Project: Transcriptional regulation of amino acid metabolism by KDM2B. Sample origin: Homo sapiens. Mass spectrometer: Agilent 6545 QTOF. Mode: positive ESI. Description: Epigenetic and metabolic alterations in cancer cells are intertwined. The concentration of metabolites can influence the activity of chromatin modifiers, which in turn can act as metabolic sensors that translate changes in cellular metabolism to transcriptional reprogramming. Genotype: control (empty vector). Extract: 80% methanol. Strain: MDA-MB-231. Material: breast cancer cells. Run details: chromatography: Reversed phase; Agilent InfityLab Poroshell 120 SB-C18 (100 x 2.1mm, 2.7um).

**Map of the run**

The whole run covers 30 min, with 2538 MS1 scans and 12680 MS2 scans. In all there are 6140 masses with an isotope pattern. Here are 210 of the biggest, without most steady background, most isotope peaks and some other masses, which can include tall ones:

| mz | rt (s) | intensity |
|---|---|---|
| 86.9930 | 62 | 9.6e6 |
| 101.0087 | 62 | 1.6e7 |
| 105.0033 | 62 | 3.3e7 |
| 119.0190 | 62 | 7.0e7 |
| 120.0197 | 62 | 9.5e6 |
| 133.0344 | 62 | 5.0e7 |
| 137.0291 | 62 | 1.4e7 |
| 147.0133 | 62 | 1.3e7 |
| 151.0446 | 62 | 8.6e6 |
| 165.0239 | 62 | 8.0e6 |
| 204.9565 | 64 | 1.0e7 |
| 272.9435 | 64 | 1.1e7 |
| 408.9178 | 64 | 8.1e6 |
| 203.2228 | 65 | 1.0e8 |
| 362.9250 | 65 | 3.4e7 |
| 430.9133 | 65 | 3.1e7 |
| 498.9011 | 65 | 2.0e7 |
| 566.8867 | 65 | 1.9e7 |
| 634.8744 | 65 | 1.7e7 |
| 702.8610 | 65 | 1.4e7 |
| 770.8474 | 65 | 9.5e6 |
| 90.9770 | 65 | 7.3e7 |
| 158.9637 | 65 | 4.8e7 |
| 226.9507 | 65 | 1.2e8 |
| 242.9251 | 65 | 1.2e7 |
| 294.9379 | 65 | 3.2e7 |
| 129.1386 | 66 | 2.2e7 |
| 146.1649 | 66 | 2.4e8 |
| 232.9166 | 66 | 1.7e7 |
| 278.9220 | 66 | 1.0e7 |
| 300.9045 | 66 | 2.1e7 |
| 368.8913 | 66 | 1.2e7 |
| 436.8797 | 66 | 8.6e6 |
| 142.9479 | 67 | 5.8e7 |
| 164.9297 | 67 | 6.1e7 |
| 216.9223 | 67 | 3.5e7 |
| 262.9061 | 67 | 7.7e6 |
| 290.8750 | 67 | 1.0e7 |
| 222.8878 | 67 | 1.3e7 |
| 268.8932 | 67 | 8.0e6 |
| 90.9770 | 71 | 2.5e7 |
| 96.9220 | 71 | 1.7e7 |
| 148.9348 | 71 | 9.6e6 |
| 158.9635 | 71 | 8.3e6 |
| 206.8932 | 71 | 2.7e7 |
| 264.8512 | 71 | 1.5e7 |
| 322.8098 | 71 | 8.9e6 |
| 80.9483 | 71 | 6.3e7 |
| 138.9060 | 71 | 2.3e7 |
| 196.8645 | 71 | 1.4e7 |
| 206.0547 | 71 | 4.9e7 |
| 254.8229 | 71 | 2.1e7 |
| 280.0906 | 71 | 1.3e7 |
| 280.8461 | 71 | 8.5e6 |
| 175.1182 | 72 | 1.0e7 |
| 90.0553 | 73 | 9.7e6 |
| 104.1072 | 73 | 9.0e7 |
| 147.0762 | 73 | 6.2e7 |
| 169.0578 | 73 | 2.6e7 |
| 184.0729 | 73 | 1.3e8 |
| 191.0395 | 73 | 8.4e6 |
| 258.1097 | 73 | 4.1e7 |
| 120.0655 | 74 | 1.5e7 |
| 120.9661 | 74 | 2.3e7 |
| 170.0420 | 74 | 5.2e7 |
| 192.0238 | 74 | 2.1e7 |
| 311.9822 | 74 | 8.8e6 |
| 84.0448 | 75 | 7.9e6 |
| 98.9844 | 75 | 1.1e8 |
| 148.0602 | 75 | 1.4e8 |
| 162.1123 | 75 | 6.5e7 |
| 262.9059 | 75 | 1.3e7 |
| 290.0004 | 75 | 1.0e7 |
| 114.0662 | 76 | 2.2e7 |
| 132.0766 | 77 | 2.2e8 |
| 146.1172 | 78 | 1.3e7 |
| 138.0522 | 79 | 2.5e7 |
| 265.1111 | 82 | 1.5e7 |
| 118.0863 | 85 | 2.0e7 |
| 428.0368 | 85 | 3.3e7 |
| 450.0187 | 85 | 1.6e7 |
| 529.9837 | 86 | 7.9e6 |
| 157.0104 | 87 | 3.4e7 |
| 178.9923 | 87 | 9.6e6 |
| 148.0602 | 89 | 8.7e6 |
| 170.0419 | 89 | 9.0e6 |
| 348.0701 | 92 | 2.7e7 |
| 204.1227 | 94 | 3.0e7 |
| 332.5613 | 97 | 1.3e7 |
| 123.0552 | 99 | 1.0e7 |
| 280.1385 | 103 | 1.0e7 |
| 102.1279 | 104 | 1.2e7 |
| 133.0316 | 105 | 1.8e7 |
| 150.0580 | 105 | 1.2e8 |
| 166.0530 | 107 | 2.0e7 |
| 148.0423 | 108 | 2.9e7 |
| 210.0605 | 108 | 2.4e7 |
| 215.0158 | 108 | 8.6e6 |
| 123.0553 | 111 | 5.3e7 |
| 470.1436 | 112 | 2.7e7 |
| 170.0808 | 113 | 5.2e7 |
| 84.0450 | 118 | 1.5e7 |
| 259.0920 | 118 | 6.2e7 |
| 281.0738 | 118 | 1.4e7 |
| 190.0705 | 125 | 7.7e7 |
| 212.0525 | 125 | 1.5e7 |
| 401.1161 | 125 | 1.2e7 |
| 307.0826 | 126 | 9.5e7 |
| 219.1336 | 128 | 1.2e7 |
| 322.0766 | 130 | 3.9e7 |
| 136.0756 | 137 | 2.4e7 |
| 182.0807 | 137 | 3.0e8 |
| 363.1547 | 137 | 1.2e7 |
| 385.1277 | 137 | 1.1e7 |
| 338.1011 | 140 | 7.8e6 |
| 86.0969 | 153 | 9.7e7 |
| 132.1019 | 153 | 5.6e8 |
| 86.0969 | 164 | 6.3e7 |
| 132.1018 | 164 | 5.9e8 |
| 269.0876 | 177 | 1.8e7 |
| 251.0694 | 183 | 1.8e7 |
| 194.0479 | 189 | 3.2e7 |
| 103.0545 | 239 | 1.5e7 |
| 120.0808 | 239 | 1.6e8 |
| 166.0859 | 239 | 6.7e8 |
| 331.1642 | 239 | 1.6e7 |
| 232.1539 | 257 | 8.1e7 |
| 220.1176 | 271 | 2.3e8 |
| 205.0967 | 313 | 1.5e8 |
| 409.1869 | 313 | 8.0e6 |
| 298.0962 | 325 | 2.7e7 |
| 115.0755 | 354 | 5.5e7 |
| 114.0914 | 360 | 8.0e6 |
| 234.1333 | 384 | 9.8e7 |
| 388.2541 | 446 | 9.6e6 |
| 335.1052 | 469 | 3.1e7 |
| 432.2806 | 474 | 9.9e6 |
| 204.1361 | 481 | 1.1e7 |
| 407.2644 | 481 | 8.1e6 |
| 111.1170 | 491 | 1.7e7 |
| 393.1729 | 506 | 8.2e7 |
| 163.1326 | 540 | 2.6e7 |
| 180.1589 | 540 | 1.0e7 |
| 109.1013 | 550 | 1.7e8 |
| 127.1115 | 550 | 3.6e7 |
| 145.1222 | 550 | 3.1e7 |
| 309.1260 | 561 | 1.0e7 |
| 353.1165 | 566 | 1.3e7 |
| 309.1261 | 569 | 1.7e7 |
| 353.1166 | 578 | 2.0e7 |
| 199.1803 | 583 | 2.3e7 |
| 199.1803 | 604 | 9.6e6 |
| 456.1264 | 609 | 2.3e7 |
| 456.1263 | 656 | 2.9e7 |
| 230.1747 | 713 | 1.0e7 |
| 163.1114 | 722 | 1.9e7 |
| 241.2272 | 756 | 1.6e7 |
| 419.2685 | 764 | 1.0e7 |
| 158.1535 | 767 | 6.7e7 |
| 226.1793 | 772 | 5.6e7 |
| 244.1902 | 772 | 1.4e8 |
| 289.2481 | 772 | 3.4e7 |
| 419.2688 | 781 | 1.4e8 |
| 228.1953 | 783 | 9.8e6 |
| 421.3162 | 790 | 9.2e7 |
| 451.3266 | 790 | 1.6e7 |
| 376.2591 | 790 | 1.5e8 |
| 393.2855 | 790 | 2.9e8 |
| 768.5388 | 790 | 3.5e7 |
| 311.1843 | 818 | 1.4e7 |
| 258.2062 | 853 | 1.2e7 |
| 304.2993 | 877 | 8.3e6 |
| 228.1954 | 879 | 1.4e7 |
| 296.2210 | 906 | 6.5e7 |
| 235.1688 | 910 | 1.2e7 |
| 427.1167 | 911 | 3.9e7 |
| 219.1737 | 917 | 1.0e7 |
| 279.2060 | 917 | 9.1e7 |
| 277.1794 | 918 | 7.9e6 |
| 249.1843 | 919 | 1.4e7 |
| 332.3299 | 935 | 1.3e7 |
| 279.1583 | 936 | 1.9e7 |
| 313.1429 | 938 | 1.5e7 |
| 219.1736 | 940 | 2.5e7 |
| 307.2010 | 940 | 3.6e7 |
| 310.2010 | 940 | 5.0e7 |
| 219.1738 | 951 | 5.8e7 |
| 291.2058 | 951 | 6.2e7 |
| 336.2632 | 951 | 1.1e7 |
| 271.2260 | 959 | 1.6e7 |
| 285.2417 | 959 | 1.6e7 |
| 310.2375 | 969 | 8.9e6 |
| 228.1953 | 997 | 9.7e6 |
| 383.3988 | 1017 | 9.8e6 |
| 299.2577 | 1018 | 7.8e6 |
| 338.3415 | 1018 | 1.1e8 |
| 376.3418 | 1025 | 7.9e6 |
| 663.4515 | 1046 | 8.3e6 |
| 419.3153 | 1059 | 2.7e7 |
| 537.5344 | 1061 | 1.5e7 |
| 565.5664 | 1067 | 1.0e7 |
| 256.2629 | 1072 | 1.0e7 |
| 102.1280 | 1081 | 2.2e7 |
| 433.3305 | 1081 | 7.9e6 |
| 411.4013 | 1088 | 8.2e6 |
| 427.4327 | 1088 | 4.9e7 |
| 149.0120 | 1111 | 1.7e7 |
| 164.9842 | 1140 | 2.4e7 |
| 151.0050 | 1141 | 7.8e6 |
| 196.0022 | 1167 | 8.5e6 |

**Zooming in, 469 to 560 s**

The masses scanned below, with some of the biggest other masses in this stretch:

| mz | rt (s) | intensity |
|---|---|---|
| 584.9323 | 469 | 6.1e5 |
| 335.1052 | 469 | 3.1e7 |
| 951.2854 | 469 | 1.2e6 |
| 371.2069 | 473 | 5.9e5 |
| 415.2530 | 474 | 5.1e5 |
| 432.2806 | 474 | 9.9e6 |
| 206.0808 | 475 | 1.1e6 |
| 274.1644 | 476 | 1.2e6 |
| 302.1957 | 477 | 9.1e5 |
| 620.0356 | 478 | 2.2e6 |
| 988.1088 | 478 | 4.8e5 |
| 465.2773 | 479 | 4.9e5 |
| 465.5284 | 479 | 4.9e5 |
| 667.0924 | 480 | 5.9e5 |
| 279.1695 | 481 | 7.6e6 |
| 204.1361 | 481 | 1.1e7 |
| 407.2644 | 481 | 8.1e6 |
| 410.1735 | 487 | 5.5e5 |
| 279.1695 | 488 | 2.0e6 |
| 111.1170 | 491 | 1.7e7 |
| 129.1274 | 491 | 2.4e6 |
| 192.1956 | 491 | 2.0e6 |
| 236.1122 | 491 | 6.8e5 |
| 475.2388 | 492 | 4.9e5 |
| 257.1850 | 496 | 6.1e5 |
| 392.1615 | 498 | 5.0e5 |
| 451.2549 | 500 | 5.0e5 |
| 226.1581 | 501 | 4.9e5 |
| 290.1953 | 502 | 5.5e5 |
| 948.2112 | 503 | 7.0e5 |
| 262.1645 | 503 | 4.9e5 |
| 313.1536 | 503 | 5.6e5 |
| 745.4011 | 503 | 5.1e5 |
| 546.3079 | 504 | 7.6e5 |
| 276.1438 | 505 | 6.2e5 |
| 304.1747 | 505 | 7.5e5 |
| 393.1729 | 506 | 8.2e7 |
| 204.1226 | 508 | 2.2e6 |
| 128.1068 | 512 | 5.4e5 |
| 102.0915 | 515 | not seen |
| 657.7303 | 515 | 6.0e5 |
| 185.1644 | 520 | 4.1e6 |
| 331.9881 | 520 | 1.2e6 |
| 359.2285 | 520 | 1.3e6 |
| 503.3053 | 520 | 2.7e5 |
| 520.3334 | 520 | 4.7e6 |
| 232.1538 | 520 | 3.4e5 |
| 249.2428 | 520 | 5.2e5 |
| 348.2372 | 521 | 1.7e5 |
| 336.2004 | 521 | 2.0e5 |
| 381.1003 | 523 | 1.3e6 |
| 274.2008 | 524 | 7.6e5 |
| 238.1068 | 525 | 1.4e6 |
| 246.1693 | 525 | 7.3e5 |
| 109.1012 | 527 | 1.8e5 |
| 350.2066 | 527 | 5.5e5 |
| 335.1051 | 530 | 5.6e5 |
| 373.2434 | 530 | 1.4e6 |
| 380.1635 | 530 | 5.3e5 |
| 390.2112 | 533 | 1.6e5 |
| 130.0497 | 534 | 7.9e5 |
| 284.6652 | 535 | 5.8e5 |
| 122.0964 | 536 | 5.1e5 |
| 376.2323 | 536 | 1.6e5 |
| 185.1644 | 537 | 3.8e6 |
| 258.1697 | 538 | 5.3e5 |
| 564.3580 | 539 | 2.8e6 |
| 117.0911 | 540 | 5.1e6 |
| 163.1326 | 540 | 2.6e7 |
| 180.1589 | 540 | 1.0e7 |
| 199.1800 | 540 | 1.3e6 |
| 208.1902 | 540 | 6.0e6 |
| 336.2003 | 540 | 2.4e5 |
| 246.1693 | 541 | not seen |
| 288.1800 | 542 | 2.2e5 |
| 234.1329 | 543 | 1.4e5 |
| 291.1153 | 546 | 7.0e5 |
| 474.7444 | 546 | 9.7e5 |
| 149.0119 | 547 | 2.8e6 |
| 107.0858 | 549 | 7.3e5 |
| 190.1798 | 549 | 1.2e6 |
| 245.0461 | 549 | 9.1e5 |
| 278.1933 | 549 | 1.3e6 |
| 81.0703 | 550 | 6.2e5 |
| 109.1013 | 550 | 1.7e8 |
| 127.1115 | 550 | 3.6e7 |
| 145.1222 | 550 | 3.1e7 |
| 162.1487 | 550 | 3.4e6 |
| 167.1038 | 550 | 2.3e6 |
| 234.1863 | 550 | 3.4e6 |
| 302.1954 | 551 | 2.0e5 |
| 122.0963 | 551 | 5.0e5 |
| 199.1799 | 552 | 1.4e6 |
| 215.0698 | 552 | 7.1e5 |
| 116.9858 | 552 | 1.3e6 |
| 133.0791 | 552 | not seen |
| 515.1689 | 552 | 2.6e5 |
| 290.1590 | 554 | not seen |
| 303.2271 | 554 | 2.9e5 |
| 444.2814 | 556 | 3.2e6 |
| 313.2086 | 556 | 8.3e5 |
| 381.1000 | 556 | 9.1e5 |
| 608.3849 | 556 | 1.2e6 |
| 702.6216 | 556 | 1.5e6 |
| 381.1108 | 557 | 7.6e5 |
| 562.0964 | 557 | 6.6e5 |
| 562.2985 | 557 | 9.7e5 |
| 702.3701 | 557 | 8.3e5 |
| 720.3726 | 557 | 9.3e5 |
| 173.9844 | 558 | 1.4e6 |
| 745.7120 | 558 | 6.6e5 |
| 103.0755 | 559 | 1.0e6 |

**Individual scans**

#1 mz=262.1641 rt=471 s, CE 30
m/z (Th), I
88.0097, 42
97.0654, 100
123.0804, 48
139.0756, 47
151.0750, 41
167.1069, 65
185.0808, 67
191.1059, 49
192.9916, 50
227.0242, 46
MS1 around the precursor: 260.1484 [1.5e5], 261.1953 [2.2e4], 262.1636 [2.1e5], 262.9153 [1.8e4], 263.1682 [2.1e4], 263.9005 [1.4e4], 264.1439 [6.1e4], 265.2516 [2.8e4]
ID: Best ion formula, uncertain: C12H24NO5+.
Possible structures for C12H20O5 [M+NH4]+ (probability): CC(=O)OC1C(O)CC(C)OC12CCCCO2, p=0.12; none of these, p=0.88

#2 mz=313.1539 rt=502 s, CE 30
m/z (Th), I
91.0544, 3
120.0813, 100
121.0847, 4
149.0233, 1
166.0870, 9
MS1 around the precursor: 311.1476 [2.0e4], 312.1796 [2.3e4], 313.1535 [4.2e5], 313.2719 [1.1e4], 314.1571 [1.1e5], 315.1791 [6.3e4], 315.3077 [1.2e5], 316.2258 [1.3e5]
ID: Assigned ions: 166.0870 C9H12NO2+, 120.0813 C8H10N+. Phe-Phe, NC(Cc1ccccc1)C(=O)NC(Cc1ccccc1)C(=O)O or a close isomer (C18H20N2O3, [M+H]+). Likely class: Carboxylic acids and derivatives.

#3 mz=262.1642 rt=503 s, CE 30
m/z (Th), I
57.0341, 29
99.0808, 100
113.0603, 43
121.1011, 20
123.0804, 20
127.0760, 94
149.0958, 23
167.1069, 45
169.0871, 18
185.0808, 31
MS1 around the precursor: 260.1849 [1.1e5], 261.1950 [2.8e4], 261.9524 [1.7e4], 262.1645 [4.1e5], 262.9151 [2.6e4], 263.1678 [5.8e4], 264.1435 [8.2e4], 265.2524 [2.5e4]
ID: Assigned product ions: 127.0760 C7H11O2+, 99.0808 C6H11O+. Ion C12H24NO5+, likely [M+NH4]+ of C12H20O5; structure open.

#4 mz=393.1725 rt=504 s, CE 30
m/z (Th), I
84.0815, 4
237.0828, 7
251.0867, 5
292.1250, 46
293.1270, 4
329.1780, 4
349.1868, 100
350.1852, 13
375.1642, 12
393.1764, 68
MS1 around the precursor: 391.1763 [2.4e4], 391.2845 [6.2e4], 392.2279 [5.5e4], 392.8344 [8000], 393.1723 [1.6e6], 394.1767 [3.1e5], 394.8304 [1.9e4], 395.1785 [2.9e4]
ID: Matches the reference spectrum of Sparfloxacin. Formula C19H22F2N4O3, ion [M+H]+, structure CC1CN(c2c(F)c(N)c3c(=O)c(C(=O)O)cn(C4CC4)c3c2F)CC(C)N1. (Quinolines and derivatives)

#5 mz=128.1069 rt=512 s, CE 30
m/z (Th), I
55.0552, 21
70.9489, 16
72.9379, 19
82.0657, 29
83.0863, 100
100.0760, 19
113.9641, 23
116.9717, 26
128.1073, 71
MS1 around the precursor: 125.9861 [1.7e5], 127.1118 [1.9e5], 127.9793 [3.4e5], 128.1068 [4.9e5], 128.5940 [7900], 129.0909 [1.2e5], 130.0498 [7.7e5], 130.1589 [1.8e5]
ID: Ion C7H14NO+, likely [M+H]+ of C7H13NO; structure open.
Possible structures for C7H13NO [M+H]+ (probability): N-Cyclohexylformamide, O=CNC1CCCCC1, p=0.29; none of these, p=0.71

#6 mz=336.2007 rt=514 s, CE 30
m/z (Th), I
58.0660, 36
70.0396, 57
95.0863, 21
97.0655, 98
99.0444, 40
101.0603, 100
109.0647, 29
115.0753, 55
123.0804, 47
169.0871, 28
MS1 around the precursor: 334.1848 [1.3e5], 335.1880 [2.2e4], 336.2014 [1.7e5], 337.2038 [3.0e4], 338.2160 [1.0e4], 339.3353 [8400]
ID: Ion formula C15H30NO7+; adduct and structure open.

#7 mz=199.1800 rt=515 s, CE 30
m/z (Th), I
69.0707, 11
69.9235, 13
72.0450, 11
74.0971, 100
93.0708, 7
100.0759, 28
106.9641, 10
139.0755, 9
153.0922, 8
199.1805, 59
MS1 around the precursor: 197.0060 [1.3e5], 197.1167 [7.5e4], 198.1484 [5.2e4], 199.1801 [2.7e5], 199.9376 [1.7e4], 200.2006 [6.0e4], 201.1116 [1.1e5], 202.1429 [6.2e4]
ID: Peaks explained: 100.0759 C5H10NO+, 74.0971 C4H12N+, 72.0450 C3H6NO+, 69.0707 C5H9+. Ion C11H23N2O+, likely [M+H]+ of C11H22N2O; structure open.
Possible structures for C11H22N2O [M+H]+ (probability): 3-cyclohexyl-1,1-diethylurea, CCN(CC)C(=O)NC1CCCCC1, p=0.16; none of these, p=0.84

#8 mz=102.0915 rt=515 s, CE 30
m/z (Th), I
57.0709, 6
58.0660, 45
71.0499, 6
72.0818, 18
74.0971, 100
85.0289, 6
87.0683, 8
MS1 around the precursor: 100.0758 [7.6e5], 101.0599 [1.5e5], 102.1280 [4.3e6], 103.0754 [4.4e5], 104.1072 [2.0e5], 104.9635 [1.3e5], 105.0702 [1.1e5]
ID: Ion formula C5H12NO+; adduct and structure open.

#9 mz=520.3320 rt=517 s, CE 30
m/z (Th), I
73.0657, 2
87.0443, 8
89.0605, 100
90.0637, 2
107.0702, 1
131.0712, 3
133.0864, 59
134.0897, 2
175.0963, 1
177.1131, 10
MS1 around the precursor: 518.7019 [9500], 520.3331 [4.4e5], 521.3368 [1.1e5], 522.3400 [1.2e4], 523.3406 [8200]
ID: C22H46O12, seen as [M+NH4]+. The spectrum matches undecaethylene glycol, C(COCCOCCOCCOCCOCCOCCOCCOCCOCCO)OCCO (MSI level 2). Compound class: Organic oxygen compounds / Organooxygen compounds.

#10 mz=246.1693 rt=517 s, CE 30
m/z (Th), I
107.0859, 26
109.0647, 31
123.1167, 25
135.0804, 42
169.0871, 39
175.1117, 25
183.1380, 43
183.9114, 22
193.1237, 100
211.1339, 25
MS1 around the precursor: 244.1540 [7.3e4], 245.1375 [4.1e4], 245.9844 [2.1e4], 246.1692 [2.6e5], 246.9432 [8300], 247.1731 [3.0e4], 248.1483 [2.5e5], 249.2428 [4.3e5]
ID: Ion C12H24NO4+, likely [M+NH4]+ of C12H20O4; structure open.

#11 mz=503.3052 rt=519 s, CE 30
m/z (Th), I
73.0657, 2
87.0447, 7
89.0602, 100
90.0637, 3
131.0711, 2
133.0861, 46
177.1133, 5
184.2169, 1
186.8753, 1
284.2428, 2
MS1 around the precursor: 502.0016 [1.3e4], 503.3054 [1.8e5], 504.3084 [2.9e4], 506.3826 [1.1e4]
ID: Elutes with scan 9, and together they fit one molecule, C22H46O12, as [M+NH4]+ there and [M+H]+ here. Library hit: undecaethylene glycol; C22H46O12; [M+H]+; O(CCOCCOCCO)CCOCCOCCOCCOCCOCCOCCOCCO. Compound class: Organic oxygen compounds > Organooxygen compounds.

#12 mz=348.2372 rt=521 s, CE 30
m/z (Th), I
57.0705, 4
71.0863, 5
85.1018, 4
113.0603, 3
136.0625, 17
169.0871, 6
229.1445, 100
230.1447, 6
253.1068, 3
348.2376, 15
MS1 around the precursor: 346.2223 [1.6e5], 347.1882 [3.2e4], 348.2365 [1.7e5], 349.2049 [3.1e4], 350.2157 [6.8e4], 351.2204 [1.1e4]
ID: Assigned product ions: 229.1445 C12H21O4+, 169.0871 C9H13O3+. Best ion formula, uncertain: C17H34NO6+.

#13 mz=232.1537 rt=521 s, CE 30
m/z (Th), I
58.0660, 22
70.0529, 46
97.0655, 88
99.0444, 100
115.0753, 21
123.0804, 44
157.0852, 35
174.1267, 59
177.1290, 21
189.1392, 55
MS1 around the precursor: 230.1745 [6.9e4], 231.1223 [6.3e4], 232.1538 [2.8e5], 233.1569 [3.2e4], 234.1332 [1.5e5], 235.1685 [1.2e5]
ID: Ion formula C11H22NO4+; adduct and structure open.

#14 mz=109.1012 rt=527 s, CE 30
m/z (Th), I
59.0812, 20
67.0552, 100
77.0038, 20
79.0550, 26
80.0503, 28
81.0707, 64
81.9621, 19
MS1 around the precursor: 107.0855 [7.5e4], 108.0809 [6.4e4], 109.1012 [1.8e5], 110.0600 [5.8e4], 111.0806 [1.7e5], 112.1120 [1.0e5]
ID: Fragments: 81.0707 C6H9+, 67.0552 C5H7+. Ion formula C8H13+; adduct and structure open.

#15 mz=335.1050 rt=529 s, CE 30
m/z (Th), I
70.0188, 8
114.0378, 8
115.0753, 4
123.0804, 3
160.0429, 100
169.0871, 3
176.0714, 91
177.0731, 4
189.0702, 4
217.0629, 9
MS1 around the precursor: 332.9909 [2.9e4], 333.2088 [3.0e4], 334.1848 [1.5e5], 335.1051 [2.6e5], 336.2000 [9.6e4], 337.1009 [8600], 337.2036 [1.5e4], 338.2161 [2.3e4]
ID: Fragment formulas: 176.0714 C10H10NO2+, 160.0429 C6H10NO2S+, 114.0378 C5H8NS+. [M+H]+, C16H18N2O4S, CC1(C)SC2C(NC(=O)Cc3ccccc3)C(=O)N2C1C(=O)O, Penicillin G [level 2]

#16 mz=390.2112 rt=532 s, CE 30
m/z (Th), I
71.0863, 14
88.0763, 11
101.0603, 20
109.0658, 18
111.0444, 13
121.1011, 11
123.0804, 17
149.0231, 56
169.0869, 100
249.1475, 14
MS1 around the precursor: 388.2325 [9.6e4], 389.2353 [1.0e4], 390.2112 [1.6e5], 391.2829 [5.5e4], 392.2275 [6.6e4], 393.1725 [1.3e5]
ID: Assigned ions: 169.0869 C9H13O3+, 149.0231 C8H5O3+, 101.0603 C5H9O2+. Ion formula C18H32NO8+; adduct and structure open.

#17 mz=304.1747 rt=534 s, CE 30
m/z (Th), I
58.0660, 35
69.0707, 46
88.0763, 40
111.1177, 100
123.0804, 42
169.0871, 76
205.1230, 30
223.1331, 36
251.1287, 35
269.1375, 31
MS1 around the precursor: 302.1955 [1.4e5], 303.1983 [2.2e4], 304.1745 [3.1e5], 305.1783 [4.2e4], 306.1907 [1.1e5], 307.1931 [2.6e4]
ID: Ion formula C14H26NO6+; adduct and structure open.

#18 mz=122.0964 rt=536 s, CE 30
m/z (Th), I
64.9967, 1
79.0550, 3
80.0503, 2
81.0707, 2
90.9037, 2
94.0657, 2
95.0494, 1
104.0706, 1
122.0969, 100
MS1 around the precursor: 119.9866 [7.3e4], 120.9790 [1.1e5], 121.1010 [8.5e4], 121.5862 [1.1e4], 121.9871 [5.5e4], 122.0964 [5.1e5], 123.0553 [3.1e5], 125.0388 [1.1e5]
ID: Fragment formulas: 94.0657 C6H8N+, 81.0707 C6H9+, 80.0503 C5H6N+, 79.0550 C6H7+. Ion formula C8H12N+; adduct and structure open.

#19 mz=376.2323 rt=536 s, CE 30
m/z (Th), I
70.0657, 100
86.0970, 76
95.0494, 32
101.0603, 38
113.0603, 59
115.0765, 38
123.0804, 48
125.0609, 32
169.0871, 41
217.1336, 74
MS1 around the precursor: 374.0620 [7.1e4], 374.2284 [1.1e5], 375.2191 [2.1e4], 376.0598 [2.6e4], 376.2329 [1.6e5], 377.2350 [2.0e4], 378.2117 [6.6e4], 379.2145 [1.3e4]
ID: Best ion formula, uncertain: C18H34NO7+. This spectrum alone may not be enough to confirm it.

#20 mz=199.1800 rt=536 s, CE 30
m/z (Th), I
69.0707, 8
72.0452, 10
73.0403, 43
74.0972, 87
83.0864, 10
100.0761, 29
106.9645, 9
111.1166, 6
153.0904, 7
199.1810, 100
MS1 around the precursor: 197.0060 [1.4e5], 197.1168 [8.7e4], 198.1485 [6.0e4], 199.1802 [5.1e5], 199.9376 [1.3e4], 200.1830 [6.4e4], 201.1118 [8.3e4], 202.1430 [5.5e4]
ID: Fragments: 100.0761 C5H10NO+, 74.0972 C4H12N+, 73.0403 C2H5N2O+. Ion C11H23N2O+, likely [M+H]+ of C11H22N2O; structure open.
Possible structures for C11H22N2O [M+H]+ (probability): 3-cyclohexyl-1,1-diethylurea, CCN(CC)C(=O)NC1CCCCC1, p=0.10; none of these, p=0.90

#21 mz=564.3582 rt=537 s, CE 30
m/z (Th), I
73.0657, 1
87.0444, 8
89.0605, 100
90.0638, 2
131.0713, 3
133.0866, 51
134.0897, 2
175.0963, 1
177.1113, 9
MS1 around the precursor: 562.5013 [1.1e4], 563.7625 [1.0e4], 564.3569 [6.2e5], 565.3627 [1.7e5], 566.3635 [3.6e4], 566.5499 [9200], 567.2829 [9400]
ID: dodecaethylene glycol, OCCOCCOCCOCCOCCOCCOCCOCCOCCOCCOCCOCCO; C24H50O13, [M+NH4]+. No standard was run.
Possible structures for C24H50O13 [M+NH4]+ (probability): dodecaethylene glycol, OCCOCCOCCOCCOCCOCCOCCOCCOCCOCCOCCOCCO, p=0.97; none of these, p=0.03

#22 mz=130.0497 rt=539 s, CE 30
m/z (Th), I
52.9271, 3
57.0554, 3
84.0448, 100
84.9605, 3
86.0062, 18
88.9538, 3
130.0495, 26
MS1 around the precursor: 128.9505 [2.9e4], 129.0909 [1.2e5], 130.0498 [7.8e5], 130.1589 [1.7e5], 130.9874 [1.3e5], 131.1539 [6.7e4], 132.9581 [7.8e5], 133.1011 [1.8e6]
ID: Ion formula C5H8NO3+; adduct and structure open. Likely class: Carboxylic acids and derivatives.

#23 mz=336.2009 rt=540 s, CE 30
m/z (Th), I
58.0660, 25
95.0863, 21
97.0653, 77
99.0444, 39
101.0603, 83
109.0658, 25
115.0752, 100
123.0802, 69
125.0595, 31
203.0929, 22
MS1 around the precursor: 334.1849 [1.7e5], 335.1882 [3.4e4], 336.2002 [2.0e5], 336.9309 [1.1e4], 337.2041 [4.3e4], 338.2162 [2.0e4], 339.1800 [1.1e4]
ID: Ion formula C15H30NO7+; adduct and structure open.

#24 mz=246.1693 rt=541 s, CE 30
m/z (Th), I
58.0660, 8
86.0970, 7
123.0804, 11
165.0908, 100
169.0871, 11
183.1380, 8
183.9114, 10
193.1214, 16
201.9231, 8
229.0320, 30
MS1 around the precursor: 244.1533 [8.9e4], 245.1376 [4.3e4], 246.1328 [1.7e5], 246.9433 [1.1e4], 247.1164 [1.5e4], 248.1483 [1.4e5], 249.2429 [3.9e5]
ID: Peaks explained: 169.0871 C9H13O3+, 165.0908 C10H13O2+, 123.0804 C8H11O+, 58.0660 C3H8N+. Ion formula C12H24NO4+; adduct and structure open.

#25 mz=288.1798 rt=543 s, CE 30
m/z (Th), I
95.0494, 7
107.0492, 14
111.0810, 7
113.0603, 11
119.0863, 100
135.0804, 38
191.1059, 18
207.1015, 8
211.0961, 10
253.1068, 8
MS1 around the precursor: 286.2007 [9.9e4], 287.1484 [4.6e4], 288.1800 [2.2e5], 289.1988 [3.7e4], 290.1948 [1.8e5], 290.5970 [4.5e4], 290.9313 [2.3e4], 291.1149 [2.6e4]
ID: Ion formula C14H26NO5+; adduct and structure open.

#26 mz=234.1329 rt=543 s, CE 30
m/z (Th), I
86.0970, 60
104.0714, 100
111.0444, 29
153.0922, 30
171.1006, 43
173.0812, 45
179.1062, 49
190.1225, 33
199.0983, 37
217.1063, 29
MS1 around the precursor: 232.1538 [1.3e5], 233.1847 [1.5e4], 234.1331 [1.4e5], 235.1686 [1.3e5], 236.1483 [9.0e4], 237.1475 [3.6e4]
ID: Ion formula C10H20NO5+; adduct and structure open.

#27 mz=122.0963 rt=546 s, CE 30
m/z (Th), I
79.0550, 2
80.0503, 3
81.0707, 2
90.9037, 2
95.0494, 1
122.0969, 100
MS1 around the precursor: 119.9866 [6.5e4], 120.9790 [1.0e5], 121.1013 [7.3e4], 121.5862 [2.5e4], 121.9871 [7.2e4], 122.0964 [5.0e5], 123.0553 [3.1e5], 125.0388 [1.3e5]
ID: Ion formula C8H12N+; adduct and structure open.

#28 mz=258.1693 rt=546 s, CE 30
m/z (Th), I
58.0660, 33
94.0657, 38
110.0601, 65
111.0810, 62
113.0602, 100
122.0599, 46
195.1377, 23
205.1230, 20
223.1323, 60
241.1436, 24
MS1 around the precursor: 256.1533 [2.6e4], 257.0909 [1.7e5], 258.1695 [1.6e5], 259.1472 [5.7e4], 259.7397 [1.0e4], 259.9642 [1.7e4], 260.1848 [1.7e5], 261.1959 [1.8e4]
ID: Peaks explained: 113.0602 C6H9O2+, 111.0810 C7H11O+. Ion formula C13H24NO4+; adduct and structure open.

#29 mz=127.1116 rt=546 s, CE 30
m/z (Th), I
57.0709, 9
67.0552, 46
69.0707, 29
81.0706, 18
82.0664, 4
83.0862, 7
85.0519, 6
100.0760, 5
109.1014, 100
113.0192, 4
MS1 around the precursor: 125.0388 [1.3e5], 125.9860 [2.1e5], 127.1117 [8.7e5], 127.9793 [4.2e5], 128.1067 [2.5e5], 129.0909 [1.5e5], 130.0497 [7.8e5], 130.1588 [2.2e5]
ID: Ion C8H15O+, likely [M+H]+ of C8H14O; structure open. Likely class: Organooxygen compounds.
Possible structures for C8H14O [M+H]+ (probability): sulcatone, CC(=O)CCC=C(C)C, p=0.26; 5-Octen-2-one, CCC=CCCC(C)=O, p=0.05; 3,5-dimethylcyclohexanone, CC1CC(=O)CC(C)C1, p=0.04; 5-Methyl-5-hepten-2-one, CC=C(C)CCC(C)=O, p=0.03; none of these, p=0.62

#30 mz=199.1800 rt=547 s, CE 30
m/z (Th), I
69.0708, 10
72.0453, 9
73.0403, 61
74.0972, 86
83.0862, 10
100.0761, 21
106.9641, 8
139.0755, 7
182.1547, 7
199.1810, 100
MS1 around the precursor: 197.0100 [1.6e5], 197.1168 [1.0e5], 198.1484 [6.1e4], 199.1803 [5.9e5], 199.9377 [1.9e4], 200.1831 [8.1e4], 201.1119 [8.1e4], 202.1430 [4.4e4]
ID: Fragments: 100.0761 C5H10NO+, 83.0862 C6H11+, 74.0972 C4H12N+, 73.0403 C2H5N2O+, 72.0453 C3H6NO+, 69.0708 C5H9+. Ion C11H23N2O+, likely [M+H]+ of C11H22N2O; structure open.
Possible structures for C11H22N2O [M+H]+ (probability): 3-cyclohexyl-1,1-diethylurea, CCN(CC)C(=O)NC1CCCCC1, p=0.10; none of these, p=0.90

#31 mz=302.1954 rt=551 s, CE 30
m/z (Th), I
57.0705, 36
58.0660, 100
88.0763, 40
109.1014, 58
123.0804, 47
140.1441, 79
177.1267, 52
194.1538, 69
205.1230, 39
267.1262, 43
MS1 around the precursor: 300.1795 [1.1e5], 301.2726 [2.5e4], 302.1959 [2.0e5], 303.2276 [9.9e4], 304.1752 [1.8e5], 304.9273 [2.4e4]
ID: Ion formula C15H28NO5+; adduct and structure open.

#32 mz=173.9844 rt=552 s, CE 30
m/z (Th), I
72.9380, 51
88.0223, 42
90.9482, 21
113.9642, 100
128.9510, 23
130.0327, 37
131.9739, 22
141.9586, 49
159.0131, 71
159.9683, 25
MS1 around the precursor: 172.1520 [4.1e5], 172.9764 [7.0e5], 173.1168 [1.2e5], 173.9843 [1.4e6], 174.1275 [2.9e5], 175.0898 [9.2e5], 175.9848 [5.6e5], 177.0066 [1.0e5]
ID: Likely inorganic or metal-containing ion.

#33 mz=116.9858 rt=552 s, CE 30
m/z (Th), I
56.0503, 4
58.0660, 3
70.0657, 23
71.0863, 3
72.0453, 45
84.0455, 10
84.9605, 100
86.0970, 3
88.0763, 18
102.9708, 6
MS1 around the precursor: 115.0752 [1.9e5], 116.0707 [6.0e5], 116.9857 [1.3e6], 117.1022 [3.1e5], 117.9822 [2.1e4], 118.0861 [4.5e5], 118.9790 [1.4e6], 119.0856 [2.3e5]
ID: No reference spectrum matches. Formula: undetermined. Mass differences fit CH4O to 84.9605.

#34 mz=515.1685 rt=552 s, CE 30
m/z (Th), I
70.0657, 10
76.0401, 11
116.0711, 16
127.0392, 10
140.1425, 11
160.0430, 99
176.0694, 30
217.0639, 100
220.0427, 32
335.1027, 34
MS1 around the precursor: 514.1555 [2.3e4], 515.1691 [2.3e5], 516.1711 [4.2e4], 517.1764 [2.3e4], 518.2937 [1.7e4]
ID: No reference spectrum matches. Formula: undetermined. Low-mass fragments fit 127.0392 C6H7O3+, 116.0711 C5H10NO2+, 70.0657 C4H8N+.

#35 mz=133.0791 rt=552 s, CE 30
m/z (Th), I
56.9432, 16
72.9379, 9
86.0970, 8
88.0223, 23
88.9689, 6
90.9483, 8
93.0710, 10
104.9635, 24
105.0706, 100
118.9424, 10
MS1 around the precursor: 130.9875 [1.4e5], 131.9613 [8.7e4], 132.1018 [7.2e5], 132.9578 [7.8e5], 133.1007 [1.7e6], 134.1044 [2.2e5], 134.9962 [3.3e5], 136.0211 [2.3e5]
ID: Best ion formula, uncertain: C5H13N2S+. Much of the strong signal is not assigned to this ion.

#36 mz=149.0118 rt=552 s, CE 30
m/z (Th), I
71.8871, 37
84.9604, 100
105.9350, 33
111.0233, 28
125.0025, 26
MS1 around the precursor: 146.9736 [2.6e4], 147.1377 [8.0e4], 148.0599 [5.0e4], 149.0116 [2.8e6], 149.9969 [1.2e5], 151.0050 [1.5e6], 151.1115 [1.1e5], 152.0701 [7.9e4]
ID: Likely inorganic or metal-containing ion.

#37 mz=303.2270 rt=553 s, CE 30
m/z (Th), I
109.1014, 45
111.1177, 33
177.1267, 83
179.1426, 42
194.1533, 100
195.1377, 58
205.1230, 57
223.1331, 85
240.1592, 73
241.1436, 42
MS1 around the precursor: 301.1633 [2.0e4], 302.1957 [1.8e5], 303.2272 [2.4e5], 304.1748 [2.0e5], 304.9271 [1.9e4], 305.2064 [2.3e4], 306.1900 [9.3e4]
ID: Best ion formula, uncertain: C15H31N2O4+. Another ion of the same compound would help confirm this.

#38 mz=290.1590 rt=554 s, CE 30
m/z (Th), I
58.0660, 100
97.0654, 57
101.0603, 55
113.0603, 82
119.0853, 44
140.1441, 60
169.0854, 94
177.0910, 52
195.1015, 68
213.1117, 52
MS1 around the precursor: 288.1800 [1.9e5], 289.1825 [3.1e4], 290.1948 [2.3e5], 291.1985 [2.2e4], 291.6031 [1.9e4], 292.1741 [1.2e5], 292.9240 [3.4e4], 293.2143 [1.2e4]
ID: Ion formula C13H24NO6+; adduct and structure open.

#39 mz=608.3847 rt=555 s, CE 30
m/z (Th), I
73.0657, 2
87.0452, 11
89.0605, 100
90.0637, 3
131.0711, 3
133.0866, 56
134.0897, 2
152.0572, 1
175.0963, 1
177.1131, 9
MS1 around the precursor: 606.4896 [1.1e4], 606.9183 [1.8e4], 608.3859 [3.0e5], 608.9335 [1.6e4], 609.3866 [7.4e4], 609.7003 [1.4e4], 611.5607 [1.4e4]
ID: HO-PEG13-OH, OCCOCCOCCOCCOCCOCCOCCOCCOCCOCCOCCOCCOCCO; C26H54O14, [M+NH4]+. No standard was run. Likely class: Organooxygen compounds.
Possible structures for C26H54O14 [M+NH4]+ (probability): HO-PEG13-OH, OCCOCCOCCOCCOCCOCCOCCOCCOCCOCCOCCOCCOCCO, p=0.97; none of these, p=0.03

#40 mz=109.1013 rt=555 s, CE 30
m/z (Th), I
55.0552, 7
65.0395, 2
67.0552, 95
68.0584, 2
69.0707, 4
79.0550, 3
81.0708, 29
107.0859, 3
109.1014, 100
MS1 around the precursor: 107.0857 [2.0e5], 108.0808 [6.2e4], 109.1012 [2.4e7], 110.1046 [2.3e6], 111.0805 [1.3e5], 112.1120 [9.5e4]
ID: Comes out with scan 29, and the two masses fit one molecule, C8H14O, as [M+H]+ there and [M+H-H2O]+ here. So this ion is probably C8H13+.

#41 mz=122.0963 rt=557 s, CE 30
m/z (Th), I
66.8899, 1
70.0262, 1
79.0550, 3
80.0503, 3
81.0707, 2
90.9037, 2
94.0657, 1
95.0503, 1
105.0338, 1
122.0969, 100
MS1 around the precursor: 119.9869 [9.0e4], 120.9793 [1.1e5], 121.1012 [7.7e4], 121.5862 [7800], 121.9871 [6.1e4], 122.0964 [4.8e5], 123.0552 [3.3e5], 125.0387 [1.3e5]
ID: Ion formula C8H12N+; adduct and structure open.

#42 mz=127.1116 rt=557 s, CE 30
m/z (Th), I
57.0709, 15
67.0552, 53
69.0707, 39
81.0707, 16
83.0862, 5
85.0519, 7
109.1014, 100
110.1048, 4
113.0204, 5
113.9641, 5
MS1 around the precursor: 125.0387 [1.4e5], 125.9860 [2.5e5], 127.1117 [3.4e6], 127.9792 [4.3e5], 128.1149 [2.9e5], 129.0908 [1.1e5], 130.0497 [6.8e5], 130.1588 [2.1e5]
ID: Ion C8H15O+, likely [M+H]+ of C8H14O; structure open. Likely class: Organooxygen compounds.
Possible structures for C8H14O [M+H]+ (probability): sulcatone, CC(=O)CCC=C(C)C, p=0.44; 5-Octen-2-one, CCC=CCCC(C)=O, p=0.05; 3,5-dimethylcyclohexanone, CC1CC(=O)CC(C)C1, p=0.04; 5-Methyl-5-hepten-2-one, CC=C(C)CCC(C)=O, p=0.03; none of these, p=0.44

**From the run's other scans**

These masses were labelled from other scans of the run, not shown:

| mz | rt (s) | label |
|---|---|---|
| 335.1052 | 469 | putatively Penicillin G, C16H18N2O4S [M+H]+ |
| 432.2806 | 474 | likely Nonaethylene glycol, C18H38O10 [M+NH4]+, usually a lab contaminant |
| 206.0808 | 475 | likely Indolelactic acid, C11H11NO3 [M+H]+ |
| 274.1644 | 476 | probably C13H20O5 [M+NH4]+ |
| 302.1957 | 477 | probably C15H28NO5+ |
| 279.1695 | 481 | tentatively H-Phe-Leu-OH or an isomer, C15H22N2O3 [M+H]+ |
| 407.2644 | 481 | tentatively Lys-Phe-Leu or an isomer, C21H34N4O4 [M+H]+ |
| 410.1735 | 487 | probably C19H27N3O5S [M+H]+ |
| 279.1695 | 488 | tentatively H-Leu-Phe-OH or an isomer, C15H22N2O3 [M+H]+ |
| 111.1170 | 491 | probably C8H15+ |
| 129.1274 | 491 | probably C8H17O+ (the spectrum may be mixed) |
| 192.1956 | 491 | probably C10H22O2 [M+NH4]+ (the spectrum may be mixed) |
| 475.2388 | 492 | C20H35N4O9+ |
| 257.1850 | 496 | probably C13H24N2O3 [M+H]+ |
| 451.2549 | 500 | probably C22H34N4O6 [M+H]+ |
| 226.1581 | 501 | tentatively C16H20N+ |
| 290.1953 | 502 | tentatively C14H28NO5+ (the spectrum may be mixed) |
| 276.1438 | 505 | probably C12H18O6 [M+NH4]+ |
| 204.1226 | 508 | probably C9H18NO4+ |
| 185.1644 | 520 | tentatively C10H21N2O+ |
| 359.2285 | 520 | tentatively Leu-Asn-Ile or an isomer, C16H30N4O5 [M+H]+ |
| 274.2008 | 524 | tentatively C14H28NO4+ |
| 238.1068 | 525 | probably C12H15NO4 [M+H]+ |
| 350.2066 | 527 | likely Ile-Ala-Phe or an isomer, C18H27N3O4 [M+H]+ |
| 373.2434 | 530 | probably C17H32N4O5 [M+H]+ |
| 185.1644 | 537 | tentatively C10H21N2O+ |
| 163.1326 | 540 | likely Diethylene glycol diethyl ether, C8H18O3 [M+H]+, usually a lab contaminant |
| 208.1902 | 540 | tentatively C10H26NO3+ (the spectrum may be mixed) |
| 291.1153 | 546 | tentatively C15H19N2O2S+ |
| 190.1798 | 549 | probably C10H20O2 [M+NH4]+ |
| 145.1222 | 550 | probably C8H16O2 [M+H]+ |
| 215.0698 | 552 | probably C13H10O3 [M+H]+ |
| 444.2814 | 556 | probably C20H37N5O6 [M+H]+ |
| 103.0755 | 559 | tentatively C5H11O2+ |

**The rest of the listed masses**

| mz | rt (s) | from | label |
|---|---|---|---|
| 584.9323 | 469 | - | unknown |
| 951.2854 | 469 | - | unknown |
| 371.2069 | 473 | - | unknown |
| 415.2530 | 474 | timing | probably [M+H]+ of the molecule that gives 432.2806 (likely Nonaethylene glycol), usually a lab contaminant |
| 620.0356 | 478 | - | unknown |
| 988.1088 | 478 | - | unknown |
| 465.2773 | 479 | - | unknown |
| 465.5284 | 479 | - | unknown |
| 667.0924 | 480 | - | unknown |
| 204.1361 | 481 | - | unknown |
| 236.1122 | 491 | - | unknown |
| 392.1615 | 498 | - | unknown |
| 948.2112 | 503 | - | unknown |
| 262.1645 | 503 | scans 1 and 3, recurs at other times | probably C12H20O5 [M+NH4]+ (perhaps background, or a peak's tail) |
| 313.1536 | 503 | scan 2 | Phe-Phe or an isomer, C18H20N2O3 [M+H]+ |
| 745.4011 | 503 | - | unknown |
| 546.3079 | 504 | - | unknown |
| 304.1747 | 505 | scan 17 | C14H26NO6+ |
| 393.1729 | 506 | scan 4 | putatively Sparfloxacin, C19H22F2N4O3 [M+H]+ |
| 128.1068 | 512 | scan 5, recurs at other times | probably C7H13NO [M+H]+ (perhaps background, or a peak's tail) |
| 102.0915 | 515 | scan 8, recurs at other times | C5H12NO+ (not in the survey scan, so doubtful) (perhaps background, or a peak's tail) |
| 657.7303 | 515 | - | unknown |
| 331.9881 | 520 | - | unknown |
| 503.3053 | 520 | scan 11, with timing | probably [M+H]+ of the molecule that gives 520.3334 (putatively undecaethylene glycol), usually a lab contaminant |
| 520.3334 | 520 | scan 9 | putatively undecaethylene glycol, C22H46O12 [M+NH4]+, usually a lab contaminant |
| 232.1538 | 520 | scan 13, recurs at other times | C11H22NO4+ (perhaps background, or a peak's tail) |
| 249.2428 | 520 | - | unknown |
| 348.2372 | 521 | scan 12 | tentatively C17H34NO6+ |
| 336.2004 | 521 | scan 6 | C15H30NO7+ |
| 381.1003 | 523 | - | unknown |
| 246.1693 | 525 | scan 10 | probably C12H20O4 [M+NH4]+ |
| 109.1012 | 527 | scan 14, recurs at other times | C8H13+ (perhaps background, or a peak's tail) |
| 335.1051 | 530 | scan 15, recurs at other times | putatively Penicillin G, C16H18N2O4S [M+H]+ (perhaps background, or a peak's tail) |
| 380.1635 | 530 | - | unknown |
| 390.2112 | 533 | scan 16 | C18H32NO8+ |
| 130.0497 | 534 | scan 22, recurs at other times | C5H8NO3+ (perhaps background, or a peak's tail) |
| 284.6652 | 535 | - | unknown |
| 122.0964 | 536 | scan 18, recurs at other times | C8H12N+ (perhaps background, or a peak's tail) |
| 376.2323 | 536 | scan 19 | tentatively C18H34NO7+ |
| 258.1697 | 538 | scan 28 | C13H24NO4+ |
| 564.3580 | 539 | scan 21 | dodecaethylene glycol, C24H50O13 [M+NH4]+, usually a lab contaminant |
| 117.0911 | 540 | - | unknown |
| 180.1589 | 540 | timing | probably [M+NH4]+ of the molecule that gives 163.1326 (likely Diethylene glycol diethyl ether), usually a lab contaminant |
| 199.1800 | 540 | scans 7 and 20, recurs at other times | probably C11H22N2O [M+H]+ (perhaps background, or a peak's tail) |
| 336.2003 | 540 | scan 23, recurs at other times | C15H30NO7+ (perhaps background, or a peak's tail) |
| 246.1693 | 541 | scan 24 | C12H24NO4+ (not in the survey scan, so doubtful) |
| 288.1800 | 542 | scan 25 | C14H26NO5+ |
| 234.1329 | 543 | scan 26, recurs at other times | C10H20NO5+ (perhaps background, or a peak's tail) |
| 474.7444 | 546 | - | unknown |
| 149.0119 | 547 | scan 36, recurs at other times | probably an inorganic or metal-containing ion (perhaps background, or a peak's tail) |
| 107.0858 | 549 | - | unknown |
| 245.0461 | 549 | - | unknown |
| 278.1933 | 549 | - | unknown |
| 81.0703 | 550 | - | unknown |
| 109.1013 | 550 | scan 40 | C8H13+ |
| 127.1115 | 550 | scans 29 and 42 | probably C8H14O [M+H]+ |
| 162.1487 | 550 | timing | probably [M+NH4]+ of the molecule that gives 145.1222 (C8H16O2) |
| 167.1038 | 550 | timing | probably [M+Na]+ of the molecule that gives 145.1222 (C8H16O2) |
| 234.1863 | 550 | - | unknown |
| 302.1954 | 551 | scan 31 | C15H28NO5+ |
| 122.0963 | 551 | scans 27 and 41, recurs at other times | C8H12N+ (perhaps background, or a peak's tail) |
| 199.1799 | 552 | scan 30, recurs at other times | probably C11H22N2O [M+H]+ (perhaps background, or a peak's tail) |
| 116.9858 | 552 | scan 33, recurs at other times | unknown (perhaps background, or a peak's tail) |
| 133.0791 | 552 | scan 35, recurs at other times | tentatively C5H13N2S+ (the spectrum may be mixed) (not in the survey scan, so doubtful) (perhaps background, or a peak's tail) |
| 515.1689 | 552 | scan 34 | unknown |
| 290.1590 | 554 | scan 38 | C13H24NO6+ (not in the survey scan, so doubtful) |
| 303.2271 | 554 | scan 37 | tentatively C15H31N2O4+ |
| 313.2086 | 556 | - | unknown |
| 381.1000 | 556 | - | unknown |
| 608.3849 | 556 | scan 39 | HO-PEG13-OH, C26H54O14 [M+NH4]+, usually a lab contaminant |
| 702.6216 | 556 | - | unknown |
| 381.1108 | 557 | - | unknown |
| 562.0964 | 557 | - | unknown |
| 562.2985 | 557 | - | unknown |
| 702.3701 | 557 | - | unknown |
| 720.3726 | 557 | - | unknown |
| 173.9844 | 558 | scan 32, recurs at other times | probably an inorganic or metal-containing ion (perhaps background, or a peak's tail) |
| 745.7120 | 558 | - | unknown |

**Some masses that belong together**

- At 474 s, 2 masses probably come from one molecule, likely Nonaethylene glycol (C18H38O10), usually a lab contaminant: 432.2806 [M+NH4]+ and 415.2530 [M+H]+.
- At 520 s, 2 masses probably come from one molecule, putatively undecaethylene glycol (C22H46O12), usually a lab contaminant: 520.3334 [M+NH4]+ and 503.3053 [M+H]+.
- At 540 s, 2 masses probably come from one molecule, likely Diethylene glycol diethyl ether (C8H18O3), usually a lab contaminant: 163.1326 [M+H]+ and 180.1589 [M+NH4]+.
- At 550 s, 3 masses probably come from one molecule, C8H16O2: 145.1222 [M+H]+, 167.1038 [M+Na]+ and 162.1487 [M+NH4]+.